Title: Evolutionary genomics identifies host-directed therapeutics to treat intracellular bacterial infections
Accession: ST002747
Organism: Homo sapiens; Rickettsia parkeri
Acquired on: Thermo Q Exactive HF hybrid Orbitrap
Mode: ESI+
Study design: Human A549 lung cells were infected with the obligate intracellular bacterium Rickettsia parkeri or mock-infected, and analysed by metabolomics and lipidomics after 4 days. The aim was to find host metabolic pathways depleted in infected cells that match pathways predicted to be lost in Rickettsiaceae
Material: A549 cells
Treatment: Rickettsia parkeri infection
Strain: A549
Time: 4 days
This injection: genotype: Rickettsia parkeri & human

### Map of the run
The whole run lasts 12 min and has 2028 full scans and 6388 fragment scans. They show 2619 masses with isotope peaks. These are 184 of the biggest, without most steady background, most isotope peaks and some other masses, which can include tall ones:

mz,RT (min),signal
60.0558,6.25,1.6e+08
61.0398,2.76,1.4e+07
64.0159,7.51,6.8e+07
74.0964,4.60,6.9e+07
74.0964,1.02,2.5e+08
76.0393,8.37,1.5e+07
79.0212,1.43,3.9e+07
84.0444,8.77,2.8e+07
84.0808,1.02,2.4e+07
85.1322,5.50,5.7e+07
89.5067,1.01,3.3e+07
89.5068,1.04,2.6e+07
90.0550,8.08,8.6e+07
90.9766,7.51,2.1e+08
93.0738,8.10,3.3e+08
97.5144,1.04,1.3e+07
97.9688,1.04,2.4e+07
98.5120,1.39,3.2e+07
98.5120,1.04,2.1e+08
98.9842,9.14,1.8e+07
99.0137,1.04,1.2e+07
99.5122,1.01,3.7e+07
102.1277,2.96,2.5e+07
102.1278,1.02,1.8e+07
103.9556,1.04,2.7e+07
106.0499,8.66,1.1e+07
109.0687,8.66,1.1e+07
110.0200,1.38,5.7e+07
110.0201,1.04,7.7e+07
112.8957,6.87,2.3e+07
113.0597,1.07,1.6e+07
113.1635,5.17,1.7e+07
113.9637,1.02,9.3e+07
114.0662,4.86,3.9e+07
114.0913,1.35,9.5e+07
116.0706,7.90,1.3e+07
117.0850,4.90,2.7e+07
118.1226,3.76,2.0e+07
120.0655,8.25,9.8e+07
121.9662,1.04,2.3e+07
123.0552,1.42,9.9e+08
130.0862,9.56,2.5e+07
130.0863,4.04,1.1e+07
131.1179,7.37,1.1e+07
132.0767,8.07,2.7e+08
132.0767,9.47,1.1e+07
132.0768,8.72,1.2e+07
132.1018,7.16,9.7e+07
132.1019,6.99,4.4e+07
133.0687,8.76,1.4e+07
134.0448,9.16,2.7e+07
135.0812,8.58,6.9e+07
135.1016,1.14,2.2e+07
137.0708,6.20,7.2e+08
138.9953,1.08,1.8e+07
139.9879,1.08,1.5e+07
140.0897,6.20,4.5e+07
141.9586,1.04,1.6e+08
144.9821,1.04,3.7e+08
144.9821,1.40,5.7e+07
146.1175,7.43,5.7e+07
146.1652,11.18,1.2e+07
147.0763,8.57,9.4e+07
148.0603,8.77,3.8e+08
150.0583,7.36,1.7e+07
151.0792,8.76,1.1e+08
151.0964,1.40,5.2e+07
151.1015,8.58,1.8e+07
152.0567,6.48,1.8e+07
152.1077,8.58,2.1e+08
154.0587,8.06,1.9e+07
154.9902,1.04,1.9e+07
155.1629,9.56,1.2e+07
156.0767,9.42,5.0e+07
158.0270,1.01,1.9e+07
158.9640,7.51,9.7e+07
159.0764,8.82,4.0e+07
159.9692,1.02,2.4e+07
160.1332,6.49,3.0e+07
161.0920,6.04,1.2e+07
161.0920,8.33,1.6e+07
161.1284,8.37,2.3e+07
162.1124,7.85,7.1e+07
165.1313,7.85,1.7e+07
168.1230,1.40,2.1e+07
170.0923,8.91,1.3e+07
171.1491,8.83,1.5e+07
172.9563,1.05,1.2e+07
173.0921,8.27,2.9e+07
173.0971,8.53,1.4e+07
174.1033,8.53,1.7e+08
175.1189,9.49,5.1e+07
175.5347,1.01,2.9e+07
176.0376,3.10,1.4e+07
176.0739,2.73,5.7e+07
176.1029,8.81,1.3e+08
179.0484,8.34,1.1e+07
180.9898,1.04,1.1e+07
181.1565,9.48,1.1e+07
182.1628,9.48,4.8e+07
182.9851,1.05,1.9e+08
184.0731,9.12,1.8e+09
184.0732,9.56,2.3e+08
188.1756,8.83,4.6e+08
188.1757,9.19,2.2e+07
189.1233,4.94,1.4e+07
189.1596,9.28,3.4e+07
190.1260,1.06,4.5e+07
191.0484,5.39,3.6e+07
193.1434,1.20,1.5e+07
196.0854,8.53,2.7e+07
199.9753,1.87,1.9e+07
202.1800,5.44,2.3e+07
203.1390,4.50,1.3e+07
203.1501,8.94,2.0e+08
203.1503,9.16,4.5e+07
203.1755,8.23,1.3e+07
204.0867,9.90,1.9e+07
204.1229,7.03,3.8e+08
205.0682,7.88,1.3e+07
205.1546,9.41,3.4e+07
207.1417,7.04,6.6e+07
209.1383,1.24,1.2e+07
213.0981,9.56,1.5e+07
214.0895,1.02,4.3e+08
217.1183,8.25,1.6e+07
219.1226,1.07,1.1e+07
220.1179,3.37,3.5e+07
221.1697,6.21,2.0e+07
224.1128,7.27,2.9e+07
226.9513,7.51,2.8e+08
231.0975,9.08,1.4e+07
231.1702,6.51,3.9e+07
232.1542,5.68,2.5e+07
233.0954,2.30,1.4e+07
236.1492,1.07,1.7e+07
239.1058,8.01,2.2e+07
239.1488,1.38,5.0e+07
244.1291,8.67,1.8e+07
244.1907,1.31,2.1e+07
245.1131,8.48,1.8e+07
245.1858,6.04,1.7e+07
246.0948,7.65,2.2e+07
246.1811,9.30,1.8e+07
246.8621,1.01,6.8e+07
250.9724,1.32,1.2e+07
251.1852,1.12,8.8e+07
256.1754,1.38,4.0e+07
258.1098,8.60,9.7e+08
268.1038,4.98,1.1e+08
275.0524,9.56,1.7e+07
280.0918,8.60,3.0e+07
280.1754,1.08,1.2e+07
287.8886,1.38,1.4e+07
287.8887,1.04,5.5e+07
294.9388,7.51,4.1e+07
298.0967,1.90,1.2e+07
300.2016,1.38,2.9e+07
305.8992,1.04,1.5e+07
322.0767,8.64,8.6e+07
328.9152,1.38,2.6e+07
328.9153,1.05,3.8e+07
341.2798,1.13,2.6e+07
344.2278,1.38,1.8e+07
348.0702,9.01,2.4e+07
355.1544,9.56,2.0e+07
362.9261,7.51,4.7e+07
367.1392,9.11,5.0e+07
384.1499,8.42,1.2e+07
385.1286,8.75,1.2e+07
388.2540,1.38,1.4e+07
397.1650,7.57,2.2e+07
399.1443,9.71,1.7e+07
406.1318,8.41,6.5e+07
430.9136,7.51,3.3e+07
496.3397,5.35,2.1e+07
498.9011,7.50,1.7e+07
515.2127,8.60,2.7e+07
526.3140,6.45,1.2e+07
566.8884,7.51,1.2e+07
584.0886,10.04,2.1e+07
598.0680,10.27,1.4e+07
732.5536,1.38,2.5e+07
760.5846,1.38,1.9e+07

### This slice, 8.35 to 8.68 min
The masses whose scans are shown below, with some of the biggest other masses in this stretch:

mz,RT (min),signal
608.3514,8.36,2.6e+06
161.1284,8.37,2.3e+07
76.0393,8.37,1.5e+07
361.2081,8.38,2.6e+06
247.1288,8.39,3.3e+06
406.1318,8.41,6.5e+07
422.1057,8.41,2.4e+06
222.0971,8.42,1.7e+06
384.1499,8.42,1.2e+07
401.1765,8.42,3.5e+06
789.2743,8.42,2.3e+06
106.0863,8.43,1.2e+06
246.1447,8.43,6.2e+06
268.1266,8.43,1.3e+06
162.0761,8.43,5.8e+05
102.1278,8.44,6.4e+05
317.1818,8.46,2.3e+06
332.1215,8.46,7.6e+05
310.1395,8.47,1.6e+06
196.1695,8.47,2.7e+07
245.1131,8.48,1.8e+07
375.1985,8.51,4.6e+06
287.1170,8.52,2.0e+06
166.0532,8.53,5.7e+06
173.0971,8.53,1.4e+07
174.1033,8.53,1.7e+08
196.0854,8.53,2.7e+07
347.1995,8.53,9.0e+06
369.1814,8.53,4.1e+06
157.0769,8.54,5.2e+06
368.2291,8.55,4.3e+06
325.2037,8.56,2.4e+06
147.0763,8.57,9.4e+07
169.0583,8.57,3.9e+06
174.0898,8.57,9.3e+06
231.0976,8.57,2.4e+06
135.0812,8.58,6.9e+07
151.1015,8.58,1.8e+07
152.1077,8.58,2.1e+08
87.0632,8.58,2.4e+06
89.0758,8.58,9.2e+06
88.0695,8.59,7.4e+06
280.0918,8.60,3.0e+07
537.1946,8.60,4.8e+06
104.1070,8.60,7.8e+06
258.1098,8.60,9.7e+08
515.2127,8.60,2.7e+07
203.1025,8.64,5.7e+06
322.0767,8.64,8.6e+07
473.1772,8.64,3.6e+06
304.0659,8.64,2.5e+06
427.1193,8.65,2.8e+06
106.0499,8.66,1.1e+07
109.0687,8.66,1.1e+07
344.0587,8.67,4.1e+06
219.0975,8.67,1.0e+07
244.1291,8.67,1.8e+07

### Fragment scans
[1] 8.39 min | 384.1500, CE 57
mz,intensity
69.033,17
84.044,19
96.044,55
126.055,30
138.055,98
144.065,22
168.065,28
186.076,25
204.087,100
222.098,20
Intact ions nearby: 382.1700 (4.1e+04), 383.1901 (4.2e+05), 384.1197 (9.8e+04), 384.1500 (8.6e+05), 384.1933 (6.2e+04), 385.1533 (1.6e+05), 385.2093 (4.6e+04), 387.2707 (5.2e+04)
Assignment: [M+H]+ of Gal.beta.1-4GlcNAc (C14H25NO11); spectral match. CC(=O)NC1C(O)OC(CO)C(OC2OC(CO)C(O)C(O)C2O)C1O No standard was run, so an isomer is possible. Belongs to Organooxygen compounds.
Peak formulas, by exact mass: 222.098: C8H16NO6+; 204.087: C8H14NO5+; 186.076: C8H12NO4+; 168.065: C8H10NO3+; 144.065: C6H10NO3+; 138.055: C7H8NO2+; 126.055: C6H8NO2+; 96.044: C5H6NO+; 84.044: C4H6NO+; 69.033: C4H5O+

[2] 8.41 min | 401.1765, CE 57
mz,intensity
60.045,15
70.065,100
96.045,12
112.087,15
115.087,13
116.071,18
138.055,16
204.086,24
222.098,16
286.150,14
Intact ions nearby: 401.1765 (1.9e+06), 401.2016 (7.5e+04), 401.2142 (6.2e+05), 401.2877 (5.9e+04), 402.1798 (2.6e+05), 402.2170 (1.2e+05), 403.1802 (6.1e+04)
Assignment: Appears at about the same time as scan 1, and the two masses fit one molecule, C14H25NO11, as [M+H]+ there and [M+NH4]+ here. [M+NH4]+ of C14H25NO11; a weak lead is Gal.beta.1-4GlcNAc, CC(=O)NC1C(O)OC(CO)C(OC2OC(CO)C(O)C(O)C2O)C1O or something close to it. (p = 0.63). Likely class: Organooxygen compounds. This ion alone may not settle the call.
Peak formulas, by exact mass: 286.150: C10H24NO8+; 222.098: C8H16NO6+; 204.086: C8H14NO5+; 138.055: C7H8NO2+; 116.071: C5H10NO2+; 115.087: C5H11N2O+; 96.045: C5H6NO+; 70.065: C4H8N+; 60.045: C2H6NO+

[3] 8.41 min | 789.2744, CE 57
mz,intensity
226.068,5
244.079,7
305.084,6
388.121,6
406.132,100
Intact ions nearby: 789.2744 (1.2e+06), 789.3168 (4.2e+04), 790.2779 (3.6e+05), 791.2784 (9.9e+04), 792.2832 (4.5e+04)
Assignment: Appears at about the same time as scan 1, and the two masses fit one molecule, C14H25NO11, as [M+H]+ there and [2M+Na]+ here. So this ion is probably C28H50N2NaO22+.
Peak formulas, by exact mass: 406.132: C14H25NNaO11+; 388.121: C14H23NNaO10+; 305.084: C10H18NaO9+; 244.079: C8H15NNaO6+; 226.068: C8H13NNaO5+

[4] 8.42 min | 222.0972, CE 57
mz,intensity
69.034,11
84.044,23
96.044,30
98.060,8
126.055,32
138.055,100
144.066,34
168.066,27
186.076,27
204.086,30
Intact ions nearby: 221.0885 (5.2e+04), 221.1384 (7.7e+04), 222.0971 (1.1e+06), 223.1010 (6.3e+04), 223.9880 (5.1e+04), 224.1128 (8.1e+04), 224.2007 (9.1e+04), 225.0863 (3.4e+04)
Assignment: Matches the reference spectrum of N-acetylglucosamine. Formula C8H15NO6, ion [M+H]+, structure CC(=O)NC1C(O)OC(CO)C(O)C1O. Ambiguous: N-Acetyl-D-Mannosamine (CC(O)=NC(C=O)C(O)C(O)C(O)CO) fits too.
Peak formulas, by exact mass: 204.086: C8H14NO5+ (H2O lost); 186.076: C8H12NO4+ (2 H2O lost); 168.066: C8H10NO3+ (3 H2O lost); 144.066: C6H10NO3+ (C2H6O3 lost); 138.055: C7H8NO2+; 126.055: C6H8NO2+; 98.060: C5H8NO+; 96.044: C5H6NO+; 84.044: C4H6NO+; 69.034: C4H5O+

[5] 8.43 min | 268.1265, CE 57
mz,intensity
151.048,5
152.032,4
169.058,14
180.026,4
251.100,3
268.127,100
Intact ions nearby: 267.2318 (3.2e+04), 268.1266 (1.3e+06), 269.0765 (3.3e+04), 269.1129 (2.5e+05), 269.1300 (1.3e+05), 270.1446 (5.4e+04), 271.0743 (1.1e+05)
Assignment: Likely formula C10H19N3O4 ([M+Na]+, ion C10H19N3NaO4+). (p = 0.97). Likely class: Carboxylic acids and derivatives.
Peak formulas, by exact mass: 268.127: C10H19N3NaO4+ (precursor); 251.100: C10H16N2NaO4+ (NH3 lost); 180.026: C6H7NNaO4+ (C4H12N2 lost); 169.058: C5H10N2NaO3+ (C5H9NO lost); 152.032: C5H7NNaO3+; 151.048: C5H8N2NaO2+
Structure candidates for C10H19N3O4 [M+Na]+, most likely first: H-Val-Gln-OH, CC(C)C(N)C(=O)NC(CCC(N)=O)C(=O)O: 0.29; Glutaminyl-Valine, CC(C)C(NC(=O)C(N)CCC(N)=O)C(=O)O: 0.06; other: 0.65

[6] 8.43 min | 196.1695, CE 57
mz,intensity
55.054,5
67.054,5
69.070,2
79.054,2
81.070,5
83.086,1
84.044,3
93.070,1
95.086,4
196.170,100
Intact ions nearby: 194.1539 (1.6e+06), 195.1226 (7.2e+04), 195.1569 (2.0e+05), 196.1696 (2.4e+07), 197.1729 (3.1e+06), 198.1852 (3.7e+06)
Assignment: Ion formula C12H22NO+; adduct and structure open. (p = 1.00).
Peak formulas, by exact mass: 196.170: C12H22NO+ (precursor); 95.086: C7H11+; 93.070: C7H9+; 84.044: C4H6NO+; 83.086: C6H11+; 81.070: C6H9+; 79.054: C6H7+; 69.070: C5H9+; 67.054: C5H7+; 55.054: C4H7+

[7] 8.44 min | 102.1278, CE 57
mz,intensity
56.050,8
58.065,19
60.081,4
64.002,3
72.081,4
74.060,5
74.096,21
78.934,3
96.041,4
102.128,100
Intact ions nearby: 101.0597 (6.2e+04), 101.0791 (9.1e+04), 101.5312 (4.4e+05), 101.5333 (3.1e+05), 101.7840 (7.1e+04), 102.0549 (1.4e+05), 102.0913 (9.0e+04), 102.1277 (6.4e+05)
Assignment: Ion formula C6H16N+; adduct and structure open. (p = 1.00). Likely class: Organonitrogen compounds.
Peak formulas, by exact mass: 102.128: C6H16N+ (precursor); 74.096: C4H12N+ (C2H4 lost); 72.081: C4H10N+ (C2H6 lost); 60.081: C3H10N+ (C3H6 lost); 58.065: C3H8N+ (C3H8 lost)

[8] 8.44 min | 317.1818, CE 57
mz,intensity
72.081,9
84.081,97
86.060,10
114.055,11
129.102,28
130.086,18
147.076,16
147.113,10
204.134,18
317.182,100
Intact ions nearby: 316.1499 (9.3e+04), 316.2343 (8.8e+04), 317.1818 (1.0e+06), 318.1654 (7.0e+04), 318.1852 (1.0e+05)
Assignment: Likely formula C13H24N4O5 ([M+H]+, ion C13H25N4O5+). (p = 0.99). Likely class: Polypeptides.
Peak formulas, by exact mass: 317.182: C13H25N4O5+ (precursor); 204.134: C8H18N3O3+; 147.113: C6H15N2O2+; 147.076: C5H11N2O3+; 130.086: C6H12NO2+; 129.102: C6H13N2O+; 114.055: C5H8NO2+; 86.060: C4H8NO+; 84.081: C5H10N+; 72.081: C4H10N+
Structure candidates for C13H24N4O5 [M+H]+, most likely first: CC(=O)NC(C)C(=O)NCC(=O)NC(CCCCN)C(=O)O (in silico): 0.20; other: 0.80

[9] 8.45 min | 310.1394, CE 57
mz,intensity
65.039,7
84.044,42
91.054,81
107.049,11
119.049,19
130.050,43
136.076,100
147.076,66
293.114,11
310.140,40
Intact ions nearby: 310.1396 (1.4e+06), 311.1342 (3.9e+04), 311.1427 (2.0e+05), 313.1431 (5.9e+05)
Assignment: [M+H]+ of C14H19N3O5; probably tyrosylglutamine, NC(=O)CCC(NC(=O)C(N)Cc1ccc(O)cc1)C(=O)O or a near isomer. (p = 0.76).
Peak formulas, by exact mass: 310.140: C14H20N3O5+ (precursor); 147.076: C5H11N2O3+; 136.076: C8H10NO+; 130.050: C5H8NO3+; 119.049: C8H7O+; 107.049: C7H7O+; 91.054: C7H7+; 84.044: C4H6NO+; 65.039: C5H5+

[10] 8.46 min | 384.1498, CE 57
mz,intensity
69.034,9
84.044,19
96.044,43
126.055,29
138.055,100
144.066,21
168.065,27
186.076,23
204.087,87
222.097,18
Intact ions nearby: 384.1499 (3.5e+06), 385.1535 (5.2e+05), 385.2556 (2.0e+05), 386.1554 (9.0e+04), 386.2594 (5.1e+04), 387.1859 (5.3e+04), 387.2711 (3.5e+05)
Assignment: Neutral formula C14H25NO11 ([M+H]+); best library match Gal.beta.1-4GlcNAc, SMILES CC(=O)NC1C(O)OC(CO)C(OC2OC(CO)C(O)C(O)C2O)C1O. Stereochemistry is not determined.
Peak formulas, by exact mass: 222.097: C8H16NO6+; 204.087: C8H14NO5+; 186.076: C8H12NO4+; 168.065: C8H10NO3+; 144.066: C6H10NO3+; 138.055: C7H8NO2+; 126.055: C6H8NO2+; 96.044: C5H6NO+; 84.044: C4H6NO+; 69.034: C4H5O+

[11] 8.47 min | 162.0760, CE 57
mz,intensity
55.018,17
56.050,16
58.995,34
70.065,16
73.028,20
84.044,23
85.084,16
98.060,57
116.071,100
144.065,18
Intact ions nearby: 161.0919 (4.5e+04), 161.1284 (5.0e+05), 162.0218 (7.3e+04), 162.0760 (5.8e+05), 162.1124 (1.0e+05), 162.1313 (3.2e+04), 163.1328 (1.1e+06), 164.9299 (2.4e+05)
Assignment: Likely formula C6H11NO4 ([M+H]+, ion C6H12NO4+). (p = 0.94). Likely class: Carboxylic acids and derivatives.
Peak formulas, by exact mass: 144.065: C6H10NO3+ (H2O lost); 116.071: C5H10NO2+ (CH2O2 lost); 98.060: C5H8NO+ (CH2O2 + H2O lost); 84.044: C4H6NO+ (C2H6O3 lost); 73.028: C3H5O2+ (C3H7NO2 lost); 70.065: C4H8N+ (C2H4O4 lost); 56.050: C3H6N+; 55.018: C3H3O+

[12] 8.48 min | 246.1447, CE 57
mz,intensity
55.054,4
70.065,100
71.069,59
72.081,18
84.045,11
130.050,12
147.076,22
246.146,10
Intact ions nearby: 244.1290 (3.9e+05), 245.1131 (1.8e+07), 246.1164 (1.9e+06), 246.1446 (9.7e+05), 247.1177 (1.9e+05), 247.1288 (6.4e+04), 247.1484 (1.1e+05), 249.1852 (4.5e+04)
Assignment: Appears at about the same time as scan 5, and together they fit one molecule, C10H19N3O4, as [M+Na]+ there and [M+H]+ here. That would make the ion C10H20N3O4+.
Peak formulas, by exact mass: 246.146: C10H20N3O4+ (precursor); 147.076: C5H11N2O3+ (C5H9NO lost); 130.050: C5H8NO3+; 84.045: C4H6NO+; 72.081: C4H10N+; 70.065: C4H8N+; 55.054: C4H7+
Structure candidates for C10H19N3O4 [M+H]+, most likely first: H-Val-Gln-OH, CC(C)C(N)C(=O)NC(CCC(N)=O)C(=O)O: 0.46; other: 0.54

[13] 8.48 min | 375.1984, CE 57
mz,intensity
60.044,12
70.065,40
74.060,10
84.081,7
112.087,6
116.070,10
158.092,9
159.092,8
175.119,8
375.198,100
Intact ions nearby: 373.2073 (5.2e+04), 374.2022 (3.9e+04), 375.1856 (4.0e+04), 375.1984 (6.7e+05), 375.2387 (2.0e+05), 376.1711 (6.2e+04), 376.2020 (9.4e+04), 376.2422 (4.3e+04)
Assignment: Likely formula C14H26N6O6 ([M+H]+, ion C14H27N6O6+). (p = 0.94).
Peak formulas, by exact mass: 375.198: C14H27N6O6+ (precursor); 175.119: C6H15N4O2+; 159.092: C10H11N2+; 158.092: C6H12N3O2+; 116.070: C5H10NO2+; 112.087: C5H10N3+; 84.081: C5H10N+; 74.060: C3H8NO+; 70.065: C4H8N+; 60.044: C2H6NO+

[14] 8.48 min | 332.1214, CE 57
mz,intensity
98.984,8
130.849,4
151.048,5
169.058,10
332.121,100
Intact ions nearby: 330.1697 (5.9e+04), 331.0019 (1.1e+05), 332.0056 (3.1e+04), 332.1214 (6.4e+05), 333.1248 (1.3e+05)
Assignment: Comes out with scan 9, and together they fit one molecule, C14H19N3O5, as [M+H]+ there and [M+Na]+ here. That would make the ion C14H19N3NaO5+.
Peak formulas, by exact mass: 332.121: C14H19N3NaO5+ (precursor); 169.058: C5H10N2NaO3+; 151.048: C5H8N2NaO2+
Structure candidates for C14H19N3O5 [M+Na]+, most likely first: tyrosylglutamine, NC(=O)CCC(NC(=O)C(N)Cc1ccc(O)cc1)C(=O)O: 0.07; Gln-Tyr, NC(=O)CCC(N)C(=O)NC(Cc1ccc(O)cc1)C(=O)O: 0.05; other: 0.88

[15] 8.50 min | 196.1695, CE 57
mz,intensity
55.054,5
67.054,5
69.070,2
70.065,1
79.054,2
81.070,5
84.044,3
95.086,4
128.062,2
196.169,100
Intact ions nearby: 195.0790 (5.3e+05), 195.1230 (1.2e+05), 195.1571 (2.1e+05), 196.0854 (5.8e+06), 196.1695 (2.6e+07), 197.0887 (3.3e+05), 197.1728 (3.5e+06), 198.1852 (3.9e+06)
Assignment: Likely formula C12H21NO ([M+H]+, ion C12H22NO+). (p = 0.74).
Peak formulas, by exact mass: 196.169: C12H22NO+ (precursor); 95.086: C7H11+; 84.044: C4H6NO+; 81.070: C6H9+; 79.054: C6H7+; 70.065: C4H8N+; 69.070: C5H9+; 67.054: C5H7+; 55.054: C4H7+
Structure candidates for C12H21NO [M+H]+, most likely first: 5-[(E)-oct-1-enyl]pyrrolidin-2-one, CCCCCCC=CC1CCC(=O)N1: 0.16; other: 0.84

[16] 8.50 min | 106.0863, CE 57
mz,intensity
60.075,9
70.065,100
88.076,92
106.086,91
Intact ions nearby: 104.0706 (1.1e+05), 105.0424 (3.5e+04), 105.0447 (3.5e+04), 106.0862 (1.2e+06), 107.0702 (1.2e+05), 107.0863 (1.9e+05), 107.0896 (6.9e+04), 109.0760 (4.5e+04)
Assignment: Ion formula C4H12NO2+; adduct and structure open. (p = 1.00).
Peak formulas, by exact mass: 106.086: C4H12NO2+ (precursor); 88.076: C4H10NO+ (H2O lost); 70.065: C4H8N+ (2 H2O lost)
Structure candidates for C4H11NO2 [M+H]+, most likely first: Diethanolamine, OCCNCCO: 0.14; 1-[hydroxy(methyl)amino]propan-2-ol, CC(O)CN(C)O: 0.05; 4-aminobutane-2,2-diol, CC(O)(O)CCN: 0.04; 1-aminobutane-1,3-diol, CC(O)CC(N)O: 0.04; 1-(methylamino)propane-2,2-diol, CNCC(C)(O)O: 0.04; other: 0.69

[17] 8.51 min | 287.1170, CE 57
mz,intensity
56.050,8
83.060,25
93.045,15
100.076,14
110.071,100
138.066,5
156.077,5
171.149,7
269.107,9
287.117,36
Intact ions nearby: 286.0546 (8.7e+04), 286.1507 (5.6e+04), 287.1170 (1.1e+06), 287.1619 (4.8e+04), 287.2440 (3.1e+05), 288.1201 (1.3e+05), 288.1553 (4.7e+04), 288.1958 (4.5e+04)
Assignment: Likely formula C11H18N4O3S ([M+H]+, ion C11H19N4O3S+). (p = 0.96).
Peak formulas, by exact mass: 287.117: C11H19N4O3S+ (precursor); 269.107: C11H17N4O2S+ (H2O lost); 171.149: C9H19N2O+; 156.077: C6H10N3O2+; 138.066: C6H8N3O+; 110.071: C5H8N3+; 100.076: C5H10NO+; 93.045: C5H5N2+; 83.060: C4H7N2+; 56.050: C3H6N+

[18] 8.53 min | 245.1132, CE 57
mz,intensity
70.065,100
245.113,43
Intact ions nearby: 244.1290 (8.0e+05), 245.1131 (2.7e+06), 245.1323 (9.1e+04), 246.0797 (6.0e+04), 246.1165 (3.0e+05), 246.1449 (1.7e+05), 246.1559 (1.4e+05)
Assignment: Ion formula C10H17N2O5+; adduct and structure open. (p = 0.96). Likely class: Carboxylic acids and derivatives.
Peak formulas, by exact mass: 245.113: C10H17N2O5+ (precursor); 70.065: C4H8N+
Structure candidates for C10H16N2O5 [M+H]+, most likely first: Prolylglutamic acid, O=C(O)CCC(NC(=O)C1CCCN1)C(=O)O: 0.12; other: 0.88

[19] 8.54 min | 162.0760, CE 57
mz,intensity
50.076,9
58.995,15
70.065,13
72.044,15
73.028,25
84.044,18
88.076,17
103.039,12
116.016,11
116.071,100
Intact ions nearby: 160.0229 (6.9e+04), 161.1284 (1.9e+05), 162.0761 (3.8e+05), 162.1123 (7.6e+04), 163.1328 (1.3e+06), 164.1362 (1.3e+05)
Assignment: Likely formula C6H11NO4 ([M+H]+, ion C6H12NO4+). (p = 0.95).
Peak formulas, by exact mass: 116.071: C5H10NO2+ (CH2O2 lost); 103.039: C4H7O3+ (C2H5NO lost); 88.076: C4H10NO+ (C2H2O3 lost); 84.044: C4H6NO+ (C2H6O3 lost); 73.028: C3H5O2+ (C3H7NO2 lost); 72.044: C3H6NO+ (C3H6O3 lost); 70.065: C4H8N+ (C2H4O4 lost)

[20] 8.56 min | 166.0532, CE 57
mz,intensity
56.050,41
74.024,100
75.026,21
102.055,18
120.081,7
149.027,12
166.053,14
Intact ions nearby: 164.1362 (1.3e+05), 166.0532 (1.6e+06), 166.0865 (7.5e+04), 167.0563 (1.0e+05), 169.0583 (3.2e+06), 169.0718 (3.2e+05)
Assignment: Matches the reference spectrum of Methionine sulfoxide. Formula C5H11NO3S, ion [M+H]+, structure CS(=O)CCC(N)C(=O)O. Class: Organic acids and derivatives / Carboxylic acids and derivatives.
Peak formulas, by exact mass: 166.053: C5H12NO3S+ (precursor); 149.027: C5H9O3S+ (NH3 lost); 102.055: C4H8NO2+ (CH4OS lost); 74.024: C2H4NO2+ (C3H8OS lost); 56.050: C3H6N+

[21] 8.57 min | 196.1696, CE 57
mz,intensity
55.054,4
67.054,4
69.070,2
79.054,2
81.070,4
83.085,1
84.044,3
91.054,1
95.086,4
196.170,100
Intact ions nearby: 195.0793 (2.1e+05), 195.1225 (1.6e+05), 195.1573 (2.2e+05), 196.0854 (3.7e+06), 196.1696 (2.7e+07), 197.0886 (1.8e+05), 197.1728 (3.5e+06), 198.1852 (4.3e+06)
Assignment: Ion formula C12H22NO+; adduct and structure open. (p = 1.00).
Peak formulas, by exact mass: 196.170: C12H22NO+ (precursor); 95.086: C7H11+; 91.054: C7H7+; 84.044: C4H6NO+; 83.085: C6H11+; 81.070: C6H9+; 79.054: C6H7+; 69.070: C5H9+; 67.054: C5H7+; 55.054: C4H7+

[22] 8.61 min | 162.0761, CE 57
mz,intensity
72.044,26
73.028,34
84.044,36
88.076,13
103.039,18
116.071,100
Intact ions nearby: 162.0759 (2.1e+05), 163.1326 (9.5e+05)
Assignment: Likely formula C6H11NO4 ([M+H]+, ion C6H12NO4+). (p = 0.94).
Peak formulas, by exact mass: 116.071: C5H10NO2+ (CH2O2 lost); 103.039: C4H7O3+ (C2H5NO lost); 88.076: C4H10NO+ (C2H2O3 lost); 84.044: C4H6NO+ (C2H6O3 lost); 73.028: C3H5O2+ (C3H7NO2 lost); 72.044: C3H6NO+ (C3H6O3 lost)

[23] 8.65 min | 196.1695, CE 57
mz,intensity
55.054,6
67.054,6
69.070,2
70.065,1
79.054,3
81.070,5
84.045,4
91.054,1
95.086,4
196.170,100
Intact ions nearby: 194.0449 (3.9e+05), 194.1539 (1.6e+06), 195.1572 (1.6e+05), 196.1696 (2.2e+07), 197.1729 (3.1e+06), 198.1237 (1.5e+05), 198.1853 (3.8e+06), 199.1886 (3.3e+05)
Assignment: Likely formula C12H21NO ([M+H]+, ion C12H22NO+). (p = 0.75).
Peak formulas, by exact mass: 196.170: C12H22NO+ (precursor); 95.086: C7H11+; 91.054: C7H7+; 84.045: C4H6NO+; 81.070: C6H9+; 79.054: C6H7+; 70.065: C4H8N+; 69.070: C5H9+; 67.054: C5H7+; 55.054: C4H7+
Structure candidates for C12H21NO [M+H]+, most likely first: 5-[(E)-oct-1-enyl]pyrrolidin-2-one, CCCCCCC=CC1CCC(=O)N1: 0.17; other: 0.83

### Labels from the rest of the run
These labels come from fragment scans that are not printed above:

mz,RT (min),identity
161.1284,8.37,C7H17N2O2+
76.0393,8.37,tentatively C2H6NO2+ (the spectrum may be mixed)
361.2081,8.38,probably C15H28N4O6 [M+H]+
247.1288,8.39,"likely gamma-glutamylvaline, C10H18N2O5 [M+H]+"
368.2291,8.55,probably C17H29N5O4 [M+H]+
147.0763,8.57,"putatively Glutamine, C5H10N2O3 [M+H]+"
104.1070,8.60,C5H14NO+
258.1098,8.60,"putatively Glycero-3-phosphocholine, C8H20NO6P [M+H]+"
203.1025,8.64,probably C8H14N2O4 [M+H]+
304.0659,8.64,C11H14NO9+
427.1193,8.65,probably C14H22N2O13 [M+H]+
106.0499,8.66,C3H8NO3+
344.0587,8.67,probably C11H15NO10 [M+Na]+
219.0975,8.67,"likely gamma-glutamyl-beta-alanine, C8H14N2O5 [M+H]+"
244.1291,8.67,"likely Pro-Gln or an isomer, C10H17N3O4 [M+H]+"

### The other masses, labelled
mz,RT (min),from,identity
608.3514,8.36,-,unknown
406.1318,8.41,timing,probably [M+Na]+ of the molecule that gives 384.1499 (putatively Gal.beta.1-4GlcNAc or an isomer)
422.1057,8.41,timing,probably [M+K]+ of the molecule that gives 384.1499 (putatively Gal.beta.1-4GlcNAc or an isomer)
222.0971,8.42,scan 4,"putatively N-acetylglucosamine or an isomer, C8H15NO6 [M+H]+"
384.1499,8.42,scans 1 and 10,"putatively Gal.beta.1-4GlcNAc or an isomer, C14H25NO11 [M+H]+"
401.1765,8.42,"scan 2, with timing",probably [M+NH4]+ of the molecule that gives 384.1499 (putatively Gal.beta.1-4GlcNAc or an isomer)
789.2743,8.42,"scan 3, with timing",probably [2M+Na]+ of the molecule that gives 384.1499 (putatively Gal.beta.1-4GlcNAc or an isomer)
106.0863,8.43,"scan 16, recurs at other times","C4H12NO2+ (perhaps background, or a peak's tail)"
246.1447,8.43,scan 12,probably C10H19N3O4 [M+H]+
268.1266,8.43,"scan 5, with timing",probably [M+Na]+ of the molecule that gives 246.1447 (C10H19N3O4)
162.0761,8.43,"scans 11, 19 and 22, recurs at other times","probably C6H11NO4 [M+H]+ (perhaps background, or a peak's tail)"
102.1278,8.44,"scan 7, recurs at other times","C6H16N+ (perhaps background, or a peak's tail)"
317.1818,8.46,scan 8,probably C13H24N4O5 [M+H]+
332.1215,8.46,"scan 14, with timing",probably [M+Na]+ of the molecule that gives 310.1395 (likely tyrosylglutamine or an isomer)
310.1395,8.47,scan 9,"likely tyrosylglutamine or an isomer, C14H19N3O5 [M+H]+"
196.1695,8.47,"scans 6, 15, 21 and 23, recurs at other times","probably C12H21NO [M+H]+ (perhaps background, or a peak's tail)"
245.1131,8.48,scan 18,C10H17N2O5+
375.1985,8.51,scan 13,probably C14H26N6O6 [M+H]+
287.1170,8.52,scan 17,probably C11H18N4O3S [M+H]+
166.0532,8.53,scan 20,"putatively Methionine sulfoxide, C5H11NO3S [M+H]+"
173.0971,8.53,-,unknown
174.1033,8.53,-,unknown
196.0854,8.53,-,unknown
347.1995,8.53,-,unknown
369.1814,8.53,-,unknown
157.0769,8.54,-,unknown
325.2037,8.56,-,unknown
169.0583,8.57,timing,probably [M+Na]+ of the molecule that gives 147.0763 (putatively Glutamine)
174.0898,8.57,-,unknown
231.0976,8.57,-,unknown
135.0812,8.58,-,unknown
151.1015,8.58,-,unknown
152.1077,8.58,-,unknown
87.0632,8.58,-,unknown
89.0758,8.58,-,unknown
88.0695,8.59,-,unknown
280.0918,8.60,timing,probably [M+Na]+ of the molecule that gives 258.1098 (putatively Glycero-3-phosphocholine)
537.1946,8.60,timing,probably [2M+Na]+ of the molecule that gives 258.1098 (putatively Glycero-3-phosphocholine)
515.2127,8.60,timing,probably [2M+H]+ of the molecule that gives 258.1098 (putatively Glycero-3-phosphocholine)
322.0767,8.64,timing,probably [M+H]+ of the molecule that gives 344.0587 (C11H15NO10)
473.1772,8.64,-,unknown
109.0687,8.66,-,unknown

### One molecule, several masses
- At 8.42 min, 5 masses probably come from one molecule, putatively Gal.beta.1-4GlcNAc or an isomer (C14H25NO11): 384.1499 [M+H]+, 406.1318 [M+Na]+, 401.1765 [M+NH4]+, 422.1057 [M+K]+ and 789.2743 [2M+Na]+.
- At 8.43 min, 2 masses probably come from one molecule, C10H19N3O4: 246.1447 [M+H]+ and 268.1266 [M+Na]+.
- At 8.47 min, 2 masses probably come from one molecule, likely tyrosylglutamine or an isomer (C14H19N3O5): 310.1395 [M+H]+ and 332.1215 [M+Na]+.
- At 8.57 min, 2 masses probably come from one molecule, putatively Glutamine (C5H10N2O3): 147.0763 [M+H]+ and 169.0583 [M+Na]+.
- At 8.60 min, 4 masses probably come from one molecule, putatively Glycero-3-phosphocholine (C8H20NO6P): 258.1098 [M+H]+, 280.0918 [M+Na]+, 515.2127 [2M+H]+ and 537.1946 [2M+Na]+.
- At 8.67 min, 2 masses probably come from one molecule, C11H15NO10: 344.0587 [M+Na]+ and 322.0767 [M+H]+.